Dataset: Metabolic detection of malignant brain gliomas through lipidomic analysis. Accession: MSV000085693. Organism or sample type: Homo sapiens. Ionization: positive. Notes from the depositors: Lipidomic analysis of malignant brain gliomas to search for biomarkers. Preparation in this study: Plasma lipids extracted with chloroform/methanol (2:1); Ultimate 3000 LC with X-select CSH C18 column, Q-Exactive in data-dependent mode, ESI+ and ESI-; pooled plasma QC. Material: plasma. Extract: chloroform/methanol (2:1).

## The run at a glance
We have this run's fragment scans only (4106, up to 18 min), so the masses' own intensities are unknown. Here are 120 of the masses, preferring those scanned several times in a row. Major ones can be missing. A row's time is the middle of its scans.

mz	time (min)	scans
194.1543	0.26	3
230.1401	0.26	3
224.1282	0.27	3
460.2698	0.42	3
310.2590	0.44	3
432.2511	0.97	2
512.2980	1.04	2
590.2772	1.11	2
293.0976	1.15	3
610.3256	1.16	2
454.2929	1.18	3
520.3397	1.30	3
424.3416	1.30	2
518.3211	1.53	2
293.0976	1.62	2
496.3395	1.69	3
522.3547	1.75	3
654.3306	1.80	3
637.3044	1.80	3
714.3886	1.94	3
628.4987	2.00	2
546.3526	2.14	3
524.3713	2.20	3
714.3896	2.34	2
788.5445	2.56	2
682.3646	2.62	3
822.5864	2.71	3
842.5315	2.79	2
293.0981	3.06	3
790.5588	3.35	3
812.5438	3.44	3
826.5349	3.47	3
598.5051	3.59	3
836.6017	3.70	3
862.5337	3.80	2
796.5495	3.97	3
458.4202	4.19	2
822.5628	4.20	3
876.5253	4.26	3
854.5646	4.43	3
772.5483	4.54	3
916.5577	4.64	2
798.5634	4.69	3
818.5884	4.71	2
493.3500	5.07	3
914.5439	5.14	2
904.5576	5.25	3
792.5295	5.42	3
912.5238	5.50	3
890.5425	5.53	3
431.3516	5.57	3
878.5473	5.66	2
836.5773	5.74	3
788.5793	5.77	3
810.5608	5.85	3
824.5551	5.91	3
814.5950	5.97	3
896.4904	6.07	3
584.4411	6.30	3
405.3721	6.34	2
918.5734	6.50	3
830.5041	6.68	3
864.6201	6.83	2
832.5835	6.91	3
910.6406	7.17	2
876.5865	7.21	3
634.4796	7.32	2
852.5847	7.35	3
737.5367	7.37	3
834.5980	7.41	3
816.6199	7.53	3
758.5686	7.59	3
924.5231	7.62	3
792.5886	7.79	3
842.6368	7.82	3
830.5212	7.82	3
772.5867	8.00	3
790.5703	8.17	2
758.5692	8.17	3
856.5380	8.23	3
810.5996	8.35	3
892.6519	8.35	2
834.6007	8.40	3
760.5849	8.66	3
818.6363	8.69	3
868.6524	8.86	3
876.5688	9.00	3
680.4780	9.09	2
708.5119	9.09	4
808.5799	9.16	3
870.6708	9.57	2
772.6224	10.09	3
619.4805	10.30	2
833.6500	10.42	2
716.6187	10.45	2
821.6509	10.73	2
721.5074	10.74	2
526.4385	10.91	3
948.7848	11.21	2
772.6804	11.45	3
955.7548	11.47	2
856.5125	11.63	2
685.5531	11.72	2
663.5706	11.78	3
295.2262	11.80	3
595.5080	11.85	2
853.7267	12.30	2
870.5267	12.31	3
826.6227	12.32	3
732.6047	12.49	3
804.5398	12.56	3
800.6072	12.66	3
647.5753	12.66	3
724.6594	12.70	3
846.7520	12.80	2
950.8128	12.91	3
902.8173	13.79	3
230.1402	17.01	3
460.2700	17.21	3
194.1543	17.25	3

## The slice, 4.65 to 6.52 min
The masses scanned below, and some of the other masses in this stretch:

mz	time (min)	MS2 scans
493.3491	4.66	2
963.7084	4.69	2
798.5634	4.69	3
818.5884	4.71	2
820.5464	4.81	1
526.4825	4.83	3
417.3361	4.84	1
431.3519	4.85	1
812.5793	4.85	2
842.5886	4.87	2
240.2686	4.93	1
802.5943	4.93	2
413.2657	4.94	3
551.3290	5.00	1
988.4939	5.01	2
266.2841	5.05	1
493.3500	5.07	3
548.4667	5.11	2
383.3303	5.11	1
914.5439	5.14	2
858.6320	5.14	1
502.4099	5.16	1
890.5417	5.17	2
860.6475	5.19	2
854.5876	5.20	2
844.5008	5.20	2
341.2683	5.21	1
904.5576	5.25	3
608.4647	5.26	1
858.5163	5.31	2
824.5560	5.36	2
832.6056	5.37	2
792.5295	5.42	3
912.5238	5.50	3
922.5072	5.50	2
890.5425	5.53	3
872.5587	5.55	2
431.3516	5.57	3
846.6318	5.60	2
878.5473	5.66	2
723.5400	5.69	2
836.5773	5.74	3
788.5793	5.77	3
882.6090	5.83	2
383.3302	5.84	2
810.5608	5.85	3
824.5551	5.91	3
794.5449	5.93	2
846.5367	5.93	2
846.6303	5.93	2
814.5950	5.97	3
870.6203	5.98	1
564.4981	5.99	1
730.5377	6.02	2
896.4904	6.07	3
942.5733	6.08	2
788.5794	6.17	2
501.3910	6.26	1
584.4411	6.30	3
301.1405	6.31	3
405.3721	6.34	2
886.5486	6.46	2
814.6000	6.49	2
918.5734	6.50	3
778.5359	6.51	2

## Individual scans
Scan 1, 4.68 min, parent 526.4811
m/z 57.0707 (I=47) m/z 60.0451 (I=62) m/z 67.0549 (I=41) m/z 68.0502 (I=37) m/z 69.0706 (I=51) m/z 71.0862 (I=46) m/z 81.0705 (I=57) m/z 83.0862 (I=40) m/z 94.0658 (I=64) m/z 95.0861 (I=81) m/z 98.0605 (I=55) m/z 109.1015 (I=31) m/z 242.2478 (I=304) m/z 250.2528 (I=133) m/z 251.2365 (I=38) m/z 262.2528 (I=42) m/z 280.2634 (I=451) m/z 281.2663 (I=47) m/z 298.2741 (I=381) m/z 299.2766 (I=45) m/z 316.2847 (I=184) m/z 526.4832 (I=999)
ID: The ion is C32H64NO4+.
Assigned peaks:
- 526.4832 = C32H64NO4+ (precursor)
- 316.2847 = C18H38NO3+
- 298.2741 = C18H36NO2+
- 280.2634 = C18H34NO+
- 262.2528 = C18H32N+
- 251.2365 = C17H31O+
- 250.2528 = C17H32N+
- 242.2478 = C15H32NO+
- 109.1015 = C8H13+
- 98.0605 = C5H8NO+
- 95.0861 = C7H11+
- 94.0658 = C6H8N+
- 83.0862 = C6H11+
- 81.0705 = C6H9+
- 71.0862 = C5H11+
- 69.0706 = C5H9+
- 68.0502 = C4H6N+
- 67.0549 = C5H7+
- 60.0451 = C2H6NO+
- 57.0707 = C4H9+

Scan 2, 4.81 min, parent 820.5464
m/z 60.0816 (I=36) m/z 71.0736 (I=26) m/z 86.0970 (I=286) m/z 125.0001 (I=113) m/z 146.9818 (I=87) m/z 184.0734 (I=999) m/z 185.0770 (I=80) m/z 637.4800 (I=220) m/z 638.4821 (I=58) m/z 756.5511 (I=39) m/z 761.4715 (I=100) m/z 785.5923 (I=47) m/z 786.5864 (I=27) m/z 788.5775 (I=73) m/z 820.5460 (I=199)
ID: The ion is C44H80NNaO9P+. Class: Glycerophospholipids. Another ion of the same compound would help confirm this.
Assigned peaks:
- 820.5460 = C44H80NNaO9P+ (precursor)
- 761.4715 = C41H71NaO9P+ (loss of C3H9N)
- 146.9818 = C2H5NaO4P+
- 86.0970 = C5H12N+

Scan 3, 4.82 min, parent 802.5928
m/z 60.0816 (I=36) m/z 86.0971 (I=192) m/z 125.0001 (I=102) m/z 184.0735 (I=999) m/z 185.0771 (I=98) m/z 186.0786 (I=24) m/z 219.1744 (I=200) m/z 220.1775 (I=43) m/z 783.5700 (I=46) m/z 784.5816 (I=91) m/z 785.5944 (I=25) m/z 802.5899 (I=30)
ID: [M+H]+ of PC 36:2;O, C44H84NO9P.
Assigned peaks:
- 802.5899 = C44H85NO9P+ (precursor)
- 219.1744 = C15H23O+
- 125.0001 = C2H6O4P+
- 86.0971 = C5H12N+

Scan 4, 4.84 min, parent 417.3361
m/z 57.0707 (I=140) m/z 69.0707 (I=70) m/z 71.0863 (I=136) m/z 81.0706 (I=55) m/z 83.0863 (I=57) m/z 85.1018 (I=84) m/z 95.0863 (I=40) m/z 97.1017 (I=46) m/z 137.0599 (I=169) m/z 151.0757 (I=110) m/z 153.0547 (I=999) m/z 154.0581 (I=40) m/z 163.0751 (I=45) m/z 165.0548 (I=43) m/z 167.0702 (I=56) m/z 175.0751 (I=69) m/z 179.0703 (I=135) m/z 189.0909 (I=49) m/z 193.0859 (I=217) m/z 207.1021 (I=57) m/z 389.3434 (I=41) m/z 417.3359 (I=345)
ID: The ion is C27H45O3+.
Assigned peaks:
- 417.3359 = C27H45O3+ (precursor)
- 389.3434 = C26H45O2+ (loss of CO)
- 207.1021 = C12H15O3+
- 193.0859 = C11H13O3+
- 189.0909 = C12H13O2+
- 179.0703 = C10H11O3+
- 175.0751 = C11H11O2+
- 167.0702 = C9H11O3+
- 165.0548 = C9H9O3+
- 163.0751 = C10H11O2+
- 153.0547 = C8H9O3+
- 151.0757 = C9H11O2+
- 137.0599 = C8H9O2+
- 97.1017 = C7H13+
- 85.1018 = C6H13+
- 83.0863 = C6H11+
- 81.0706 = C6H9+
- 71.0863 = C5H11+
- 69.0707 = C5H9+
- 57.0707 = C4H9+

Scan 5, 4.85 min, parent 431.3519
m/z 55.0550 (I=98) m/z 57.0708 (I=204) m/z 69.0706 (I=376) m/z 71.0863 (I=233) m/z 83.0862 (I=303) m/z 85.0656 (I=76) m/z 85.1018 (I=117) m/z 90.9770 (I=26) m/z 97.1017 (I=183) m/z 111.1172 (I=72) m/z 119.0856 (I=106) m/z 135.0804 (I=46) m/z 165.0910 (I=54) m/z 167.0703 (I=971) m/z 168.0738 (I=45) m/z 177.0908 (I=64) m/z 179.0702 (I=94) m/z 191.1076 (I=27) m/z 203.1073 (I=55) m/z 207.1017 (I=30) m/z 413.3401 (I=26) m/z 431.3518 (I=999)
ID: The ion is C28H47O3+.
Assigned peaks:
- 431.3518 = C28H47O3+ (precursor)
- 203.1073 = C13H15O2+
- 179.0702 = C10H11O3+
- 177.0908 = C11H13O2+
- 167.0703 = C9H11O3+
- 165.0910 = C10H13O2+
- 135.0804 = C9H11O+
- 119.0856 = C9H11+
- 111.1172 = C8H15+
- 97.1017 = C7H13+
- 85.1018 = C6H13+
- 85.0656 = C5H9O+
- 83.0862 = C6H11+
- 71.0863 = C5H11+
- 69.0706 = C5H9+
- 57.0708 = C4H9+
- 55.0550 = C4H7+

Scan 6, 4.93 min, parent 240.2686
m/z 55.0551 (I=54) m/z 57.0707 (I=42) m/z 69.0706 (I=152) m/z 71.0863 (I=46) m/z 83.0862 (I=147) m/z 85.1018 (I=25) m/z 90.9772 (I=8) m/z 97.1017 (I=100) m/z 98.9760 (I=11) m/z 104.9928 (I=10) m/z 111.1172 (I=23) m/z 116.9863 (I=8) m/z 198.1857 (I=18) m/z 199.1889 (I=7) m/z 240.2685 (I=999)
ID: The ion is C16H34N+.
Assigned peaks:
- 240.2685 = C16H34N+ (precursor)
- 111.1172 = C8H15+ (loss of C8H19N)
- 97.1017 = C7H13+ (loss of C9H21N)
- 85.1018 = C6H13+ (loss of C10H21N)
- 83.0862 = C6H11+ (loss of C10H23N)
- 71.0863 = C5H11+ (loss of C11H23N)
- 69.0706 = C5H9+ (loss of C11H25N)
- 57.0707 = C4H9+ (loss of C12H25N)
- 55.0551 = C4H7+ (loss of C12H27N)

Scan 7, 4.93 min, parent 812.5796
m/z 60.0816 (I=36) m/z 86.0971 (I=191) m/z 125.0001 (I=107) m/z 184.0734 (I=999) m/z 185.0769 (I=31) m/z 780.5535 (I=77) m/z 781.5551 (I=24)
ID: Best ion formula, uncertain: C45H83NO9P+.
Assigned peaks:
- 780.5535 = C44H79NO8P+ (loss of CH4O)
- 125.0001 = C2H6O4P+
- 86.0971 = C5H12N+

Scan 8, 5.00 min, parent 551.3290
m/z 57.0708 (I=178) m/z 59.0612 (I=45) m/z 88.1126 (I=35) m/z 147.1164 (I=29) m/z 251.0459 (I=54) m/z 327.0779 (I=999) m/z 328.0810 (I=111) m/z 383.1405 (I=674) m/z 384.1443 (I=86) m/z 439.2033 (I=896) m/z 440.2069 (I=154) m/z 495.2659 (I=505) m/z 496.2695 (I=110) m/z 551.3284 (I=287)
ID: The ion is C34H48O4P+. Class: Organic phosphoric acids and derivatives.
Assigned peaks:
- 551.3284 = C34H48O4P+ (precursor)
- 495.2659 = C30H40O4P+ (loss of C4H8)
- 439.2033 = C26H32O4P+ (loss of C8H16)
- 383.1405 = C22H24O4P+ (loss of C12H24)
- 327.0779 = C18H16O4P+
- 57.0708 = C4H9+

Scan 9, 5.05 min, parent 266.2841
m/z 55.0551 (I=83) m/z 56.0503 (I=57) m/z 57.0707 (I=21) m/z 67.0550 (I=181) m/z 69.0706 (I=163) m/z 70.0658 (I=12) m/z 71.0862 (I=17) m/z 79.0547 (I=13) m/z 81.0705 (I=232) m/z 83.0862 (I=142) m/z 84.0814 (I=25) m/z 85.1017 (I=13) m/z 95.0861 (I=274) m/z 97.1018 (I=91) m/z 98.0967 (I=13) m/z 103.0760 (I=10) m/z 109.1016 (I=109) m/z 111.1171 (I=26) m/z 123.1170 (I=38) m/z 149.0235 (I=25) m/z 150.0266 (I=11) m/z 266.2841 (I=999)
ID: The ion is C18H36N+.
Assigned peaks:
- 266.2841 = C18H36N+ (precursor)
- 123.1170 = C9H15+ (loss of C9H21N)
- 111.1171 = C8H15+ (loss of C10H21N)
- 109.1016 = C8H13+ (loss of C10H23N)
- 98.0967 = C6H12N+ (loss of C12H24)
- 97.1018 = C7H13+ (loss of C11H23N)
- 95.0861 = C7H11+ (loss of C11H25N)
- 85.1017 = C6H13+ (loss of C12H23N)
- 84.0814 = C5H10N+ (loss of C13H26)
- 83.0862 = C6H11+ (loss of C12H25N)
- 81.0705 = C6H9+ (loss of C12H27N)
- 79.0547 = C6H7+
- 71.0862 = C5H11+ (loss of C13H25N)
- 70.0658 = C4H8N+ (loss of C14H28)
- 69.0706 = C5H9+ (loss of C13H27N)
- 67.0550 = C5H7+ (loss of C13H29N)
- 57.0707 = C4H9+
- 56.0503 = C3H6N+
- 55.0551 = C4H7+

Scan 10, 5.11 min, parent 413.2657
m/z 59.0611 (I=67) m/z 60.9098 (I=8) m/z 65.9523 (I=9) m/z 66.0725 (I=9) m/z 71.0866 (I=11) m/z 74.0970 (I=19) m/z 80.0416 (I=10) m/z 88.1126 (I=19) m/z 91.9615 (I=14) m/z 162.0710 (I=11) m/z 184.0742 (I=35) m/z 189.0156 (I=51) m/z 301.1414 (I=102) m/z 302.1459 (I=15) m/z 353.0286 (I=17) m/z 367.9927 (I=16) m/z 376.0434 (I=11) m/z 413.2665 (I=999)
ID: By mass alone: 88.1126 C5H14N+, 74.0970 C4H12N+, 71.0866 C5H11+, 59.0611 C2H7N2+.

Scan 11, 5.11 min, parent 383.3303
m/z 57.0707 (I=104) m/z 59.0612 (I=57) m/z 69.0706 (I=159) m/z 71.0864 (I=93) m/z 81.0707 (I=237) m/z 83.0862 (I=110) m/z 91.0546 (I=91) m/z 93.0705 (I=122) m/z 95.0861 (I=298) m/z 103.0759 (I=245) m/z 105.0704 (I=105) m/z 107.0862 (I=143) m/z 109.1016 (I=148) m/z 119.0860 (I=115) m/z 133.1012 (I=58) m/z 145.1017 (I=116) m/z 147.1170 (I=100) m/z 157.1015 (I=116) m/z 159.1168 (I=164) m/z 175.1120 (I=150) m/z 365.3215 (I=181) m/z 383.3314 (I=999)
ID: The ion is C27H43O+.
Assigned peaks:
- 383.3314 = C27H43O+ (precursor)
- 365.3215 = C27H41+ (loss of H2O)
- 175.1120 = C12H15O+
- 159.1168 = C12H15+
- 157.1015 = C12H13+
- 147.1170 = C11H15+
- 145.1017 = C11H13+
- 133.1012 = C10H13+
- 119.0860 = C9H11+
- 109.1016 = C8H13+
- 107.0862 = C8H11+
- 105.0704 = C8H9+
- 95.0861 = C7H11+
- 93.0705 = C7H9+
- 91.0546 = C7H7+
- 83.0862 = C6H11+
- 81.0707 = C6H9+
- 71.0864 = C5H11+
- 69.0706 = C5H9+
- 57.0707 = C4H9+
Candidates, with the chance of each:
- 0.06 CC(C)CCCC(C)C1CCC2C3C(O)C(O)=C4CC(O)CCC4(C)C3CCC12C as [M+H-2H2O]+
- 0.05 CC(C)CCCC(C)C1CCC2C3C(CCC12C)C1(C)CCC(O)CC1=CC3(O)O as [M+H-2H2O]+
- 0.05 cholestan-6-oxo-3,5-diol (LMST01010126), CC(C)CCCC(C)C1CCC2C3CC(=O)C4(O)CC(O)CCC4(C)C3CCC12C as [M+H-2H2O]+
- 0.04 alfacalcidol, C=C1C(=CC=C2CCCC3(C)C2CCC3C(C)CCCC(C)C)CC(O)CC1O as [M+H-H2O]+
- 0.80 none of these

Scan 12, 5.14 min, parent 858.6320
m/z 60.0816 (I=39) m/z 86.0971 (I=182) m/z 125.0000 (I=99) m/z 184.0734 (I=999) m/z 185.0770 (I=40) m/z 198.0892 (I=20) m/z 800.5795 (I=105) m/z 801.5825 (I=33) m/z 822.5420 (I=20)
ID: Level 4: C51H89NO7P+.
Assigned peaks:
- 800.5795 = C48H81O7P+•
- 125.0000 = C2H6O4P+
- 86.0971 = C5H12N+

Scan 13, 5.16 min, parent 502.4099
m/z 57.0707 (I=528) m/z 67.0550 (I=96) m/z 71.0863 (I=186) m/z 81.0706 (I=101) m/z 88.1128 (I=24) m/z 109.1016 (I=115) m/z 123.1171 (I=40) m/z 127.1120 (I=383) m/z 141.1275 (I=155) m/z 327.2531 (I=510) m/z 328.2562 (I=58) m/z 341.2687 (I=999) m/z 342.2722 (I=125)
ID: Ion C28H56NO6+, likely [M+NH4]+ of C28H52O6; structure open. Class: Glycerolipids.
Assigned peaks:
- 341.2687 = C20H37O4+ (loss of C8H19NO2)
- 327.2531 = C19H35O4+ (loss of C9H21NO2)
- 141.1275 = C9H17O+
- 127.1120 = C8H15O+
- 123.1171 = C9H15+
- 109.1016 = C8H13+
- 81.0706 = C6H9+
- 71.0863 = C5H11+
- 67.0550 = C5H7+
- 57.0707 = C4H9+

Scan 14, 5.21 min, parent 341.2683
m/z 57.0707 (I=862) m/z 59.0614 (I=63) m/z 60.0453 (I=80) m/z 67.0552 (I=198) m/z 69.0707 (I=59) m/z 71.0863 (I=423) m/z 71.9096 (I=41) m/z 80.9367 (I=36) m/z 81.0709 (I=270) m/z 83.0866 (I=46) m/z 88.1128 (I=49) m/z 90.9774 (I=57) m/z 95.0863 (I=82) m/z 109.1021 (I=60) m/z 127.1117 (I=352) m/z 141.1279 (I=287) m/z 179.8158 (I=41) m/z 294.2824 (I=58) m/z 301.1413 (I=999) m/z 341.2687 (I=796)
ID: The ion is C20H37O4+.
Assigned peaks:
- 341.2687 = C20H37O4+ (precursor)
- 141.1279 = C9H17O+
- 127.1117 = C8H15O+
- 109.1021 = C8H13+
- 95.0863 = C7H11+
- 83.0866 = C6H11+
- 81.0709 = C6H9+
- 71.0863 = C5H11+
- 69.0707 = C5H9+
- 67.0552 = C5H7+
- 57.0707 = C4H9+

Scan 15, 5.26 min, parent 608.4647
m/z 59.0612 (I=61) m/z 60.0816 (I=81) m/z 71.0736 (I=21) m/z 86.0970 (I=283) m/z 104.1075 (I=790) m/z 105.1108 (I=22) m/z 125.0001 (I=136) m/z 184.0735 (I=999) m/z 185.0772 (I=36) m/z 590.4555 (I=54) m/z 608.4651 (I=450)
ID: [M+H]+ of LPC 24:0, C32H66NO7P (rule-based lipid annotation).
Assigned peaks:
- 608.4651 = C32H67NO7P+ (precursor)
- 590.4555 = C32H65NO6P+ (loss of H2O)
- 125.0001 = C2H6O4P+
- 104.1075 = C5H14NO+
- 86.0970 = C5H12N+
- 60.0816 = C3H10N+

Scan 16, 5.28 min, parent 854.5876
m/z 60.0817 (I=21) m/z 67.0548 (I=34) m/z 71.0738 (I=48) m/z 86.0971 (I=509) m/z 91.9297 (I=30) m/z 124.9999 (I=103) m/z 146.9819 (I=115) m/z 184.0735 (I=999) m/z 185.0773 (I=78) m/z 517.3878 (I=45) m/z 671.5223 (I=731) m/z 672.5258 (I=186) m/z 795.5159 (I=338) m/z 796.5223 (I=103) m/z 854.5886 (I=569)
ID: Ion C45H86NNaO10P+; neutral C45H86NO10P, RDBE 4; structure open.
Assigned peaks:
- 854.5886 = C45H86NNaO10P+ (precursor)
- 796.5223 = C42H78NaO10P+•
- 795.5159 = C42H77NaO10P+ (loss of C3H9N)
- 146.9819 = C2H5NaO4P+
- 86.0971 = C5H12N+

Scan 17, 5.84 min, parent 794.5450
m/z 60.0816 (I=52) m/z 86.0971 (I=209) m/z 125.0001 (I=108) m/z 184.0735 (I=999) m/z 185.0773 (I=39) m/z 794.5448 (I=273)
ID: By mass alone: 86.0971 C5H12N+, 60.0816 C3H10N+.

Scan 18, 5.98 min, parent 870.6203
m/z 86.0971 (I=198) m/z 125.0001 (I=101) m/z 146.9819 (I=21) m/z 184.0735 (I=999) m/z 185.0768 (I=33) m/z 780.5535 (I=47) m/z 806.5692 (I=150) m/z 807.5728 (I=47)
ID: Likely the lipid PC 40:4;O2 (C48H88NO10P, [M+H]+).
Assigned peaks:
- 806.5692 = C46H81NO8P+
- 780.5535 = C44H79NO8P+ (loss of C4H10O2)
- 125.0001 = C2H6O4P+
- 86.0971 = C5H12N+

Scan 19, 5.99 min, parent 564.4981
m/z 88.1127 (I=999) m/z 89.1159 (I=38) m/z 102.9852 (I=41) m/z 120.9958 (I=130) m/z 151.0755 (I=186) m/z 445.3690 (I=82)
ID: Best ion formula, uncertain: C35H66NO4+.
Assigned peaks:
- 151.0755 = C9H11O2+

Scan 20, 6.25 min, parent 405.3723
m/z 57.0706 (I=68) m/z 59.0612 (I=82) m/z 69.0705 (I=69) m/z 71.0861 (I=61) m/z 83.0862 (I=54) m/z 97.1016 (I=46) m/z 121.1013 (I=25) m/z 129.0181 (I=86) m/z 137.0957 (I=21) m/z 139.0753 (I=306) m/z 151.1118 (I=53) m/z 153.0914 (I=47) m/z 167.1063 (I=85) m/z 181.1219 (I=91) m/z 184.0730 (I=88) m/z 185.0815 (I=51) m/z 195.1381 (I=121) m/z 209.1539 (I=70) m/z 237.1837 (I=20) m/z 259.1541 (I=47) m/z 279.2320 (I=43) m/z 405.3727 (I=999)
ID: Ranked ion formulas (unconfirmed): C27H49O2+ 0.65. Assuming C27H49O2+: fragments: 279.2320 C18H31O2+, 209.1539 C13H21O2+, 195.1381 C12H19O2+, 181.1219 C11H17O2+, 167.1063 C10H15O2+, 153.0914 C9H13O2+, 151.1118 C10H15O+, 139.0753 C8H11O2+, 137.0957 C9H13O+, 121.1013 C9H13+, 97.1016 C7H13+, 83.0862 C6H11+, 71.0861 C5H11+, 69.0705 C5H9+, 57.0706 C4H9+.

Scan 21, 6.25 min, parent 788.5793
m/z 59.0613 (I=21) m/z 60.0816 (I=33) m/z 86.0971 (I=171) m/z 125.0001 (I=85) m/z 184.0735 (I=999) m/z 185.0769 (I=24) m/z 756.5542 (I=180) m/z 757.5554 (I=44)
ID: Best ion formula, uncertain: C43H83NO9P+.
Assigned peaks:
- 756.5542 = C42H79NO8P+ (loss of CH4O)
- 125.0001 = C2H6O4P+
- 86.0971 = C5H12N+

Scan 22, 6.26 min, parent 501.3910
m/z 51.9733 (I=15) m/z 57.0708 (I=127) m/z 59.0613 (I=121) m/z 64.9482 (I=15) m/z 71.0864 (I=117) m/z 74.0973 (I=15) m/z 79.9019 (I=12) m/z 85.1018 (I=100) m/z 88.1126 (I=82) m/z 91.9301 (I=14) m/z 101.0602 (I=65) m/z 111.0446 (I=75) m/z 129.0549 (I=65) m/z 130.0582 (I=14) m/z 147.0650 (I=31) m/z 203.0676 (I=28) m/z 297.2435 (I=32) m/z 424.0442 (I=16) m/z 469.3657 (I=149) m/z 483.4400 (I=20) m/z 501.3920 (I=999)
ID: Ranked ion formulas (unconfirmed): C27H53N2O6+ 0.12. Precursor loses CH4O to 469.3657. By mass alone: 88.1126 C5H14N+, 85.1018 C6H13+, 74.0973 C4H12N+, 71.0864 C5H11+, 59.0613 C2H7N2+, 57.0708 C4H9+.

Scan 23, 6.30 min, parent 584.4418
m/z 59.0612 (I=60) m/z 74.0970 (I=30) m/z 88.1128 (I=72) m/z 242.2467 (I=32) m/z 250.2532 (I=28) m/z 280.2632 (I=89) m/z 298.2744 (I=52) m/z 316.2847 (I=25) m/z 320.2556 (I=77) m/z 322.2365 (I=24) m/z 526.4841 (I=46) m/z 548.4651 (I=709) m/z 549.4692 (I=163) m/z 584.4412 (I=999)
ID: By mass alone: 88.1128 C5H14N+, 59.0612 C2H7N2+.

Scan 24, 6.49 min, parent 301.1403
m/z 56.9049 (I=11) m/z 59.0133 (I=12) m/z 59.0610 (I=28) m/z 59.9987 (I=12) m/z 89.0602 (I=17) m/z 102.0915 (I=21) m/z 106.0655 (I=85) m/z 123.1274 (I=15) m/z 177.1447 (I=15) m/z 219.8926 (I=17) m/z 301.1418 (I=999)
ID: Ranked ion formulas (unconfirmed): C14H17N6O2+ 0.15; C13H21N2O6+ 0.12. By mass alone: 106.0655 C7H8N+, 89.0602 C4H9O2+, 59.0610 C2H7N2+, 59.0133 C2H3O2+. Possible markers: 89.0602 (polyethylene glycol unit).

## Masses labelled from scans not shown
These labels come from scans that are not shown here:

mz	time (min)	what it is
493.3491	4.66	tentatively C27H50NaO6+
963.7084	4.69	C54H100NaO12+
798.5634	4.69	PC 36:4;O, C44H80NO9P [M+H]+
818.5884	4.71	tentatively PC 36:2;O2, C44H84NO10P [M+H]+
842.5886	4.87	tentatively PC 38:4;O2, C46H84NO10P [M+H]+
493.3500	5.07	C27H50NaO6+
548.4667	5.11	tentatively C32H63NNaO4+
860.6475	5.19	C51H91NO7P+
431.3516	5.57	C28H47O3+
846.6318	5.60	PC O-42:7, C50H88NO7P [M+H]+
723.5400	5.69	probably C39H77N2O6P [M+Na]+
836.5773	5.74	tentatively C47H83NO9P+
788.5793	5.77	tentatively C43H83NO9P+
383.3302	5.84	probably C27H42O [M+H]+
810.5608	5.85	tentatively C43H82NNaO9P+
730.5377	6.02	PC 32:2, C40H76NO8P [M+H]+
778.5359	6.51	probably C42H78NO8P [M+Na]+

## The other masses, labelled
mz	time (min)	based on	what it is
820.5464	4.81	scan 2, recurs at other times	probably C44H80NNaO9P+ (perhaps background, or a peak's tail)
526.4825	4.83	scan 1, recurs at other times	C32H64NO4+ (perhaps background, or a peak's tail)
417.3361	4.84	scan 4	C27H45O3+
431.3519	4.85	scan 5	C28H47O3+
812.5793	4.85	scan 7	tentatively C45H83NO9P+
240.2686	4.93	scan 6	C16H34N+
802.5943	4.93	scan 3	PC 36:2;O, C44H84NO9P [M+H]+
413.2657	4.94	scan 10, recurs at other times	not assigned (perhaps background, or a peak's tail)
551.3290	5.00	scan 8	C34H48O4P+
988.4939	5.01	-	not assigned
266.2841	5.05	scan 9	C18H36N+
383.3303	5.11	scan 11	C27H43O+
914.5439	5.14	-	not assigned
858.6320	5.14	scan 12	C51H89NO7P+
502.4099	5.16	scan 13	probably C28H52O6 [M+NH4]+
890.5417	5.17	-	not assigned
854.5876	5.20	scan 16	C45H86NNaO10P+
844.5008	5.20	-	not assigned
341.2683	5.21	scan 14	C20H37O4+
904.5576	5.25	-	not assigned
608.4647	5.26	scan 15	LPC 24:0, C32H66NO7P [M+H]+
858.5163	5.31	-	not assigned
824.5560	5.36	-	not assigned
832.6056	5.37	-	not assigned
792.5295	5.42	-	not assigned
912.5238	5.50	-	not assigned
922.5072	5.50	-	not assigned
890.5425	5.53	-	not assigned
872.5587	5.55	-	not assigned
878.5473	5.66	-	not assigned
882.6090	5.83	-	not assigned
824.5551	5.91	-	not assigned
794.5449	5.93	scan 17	not assigned
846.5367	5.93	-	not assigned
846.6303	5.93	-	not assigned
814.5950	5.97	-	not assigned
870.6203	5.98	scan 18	likely PC 40:4;O2, C48H88NO10P [M+H]+
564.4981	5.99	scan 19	tentatively C35H66NO4+
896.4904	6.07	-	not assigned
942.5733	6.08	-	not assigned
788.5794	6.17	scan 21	tentatively C43H83NO9P+
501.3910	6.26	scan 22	not assigned
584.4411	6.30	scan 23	not assigned
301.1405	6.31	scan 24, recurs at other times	not assigned (perhaps background, or a peak's tail)
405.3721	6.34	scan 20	not assigned
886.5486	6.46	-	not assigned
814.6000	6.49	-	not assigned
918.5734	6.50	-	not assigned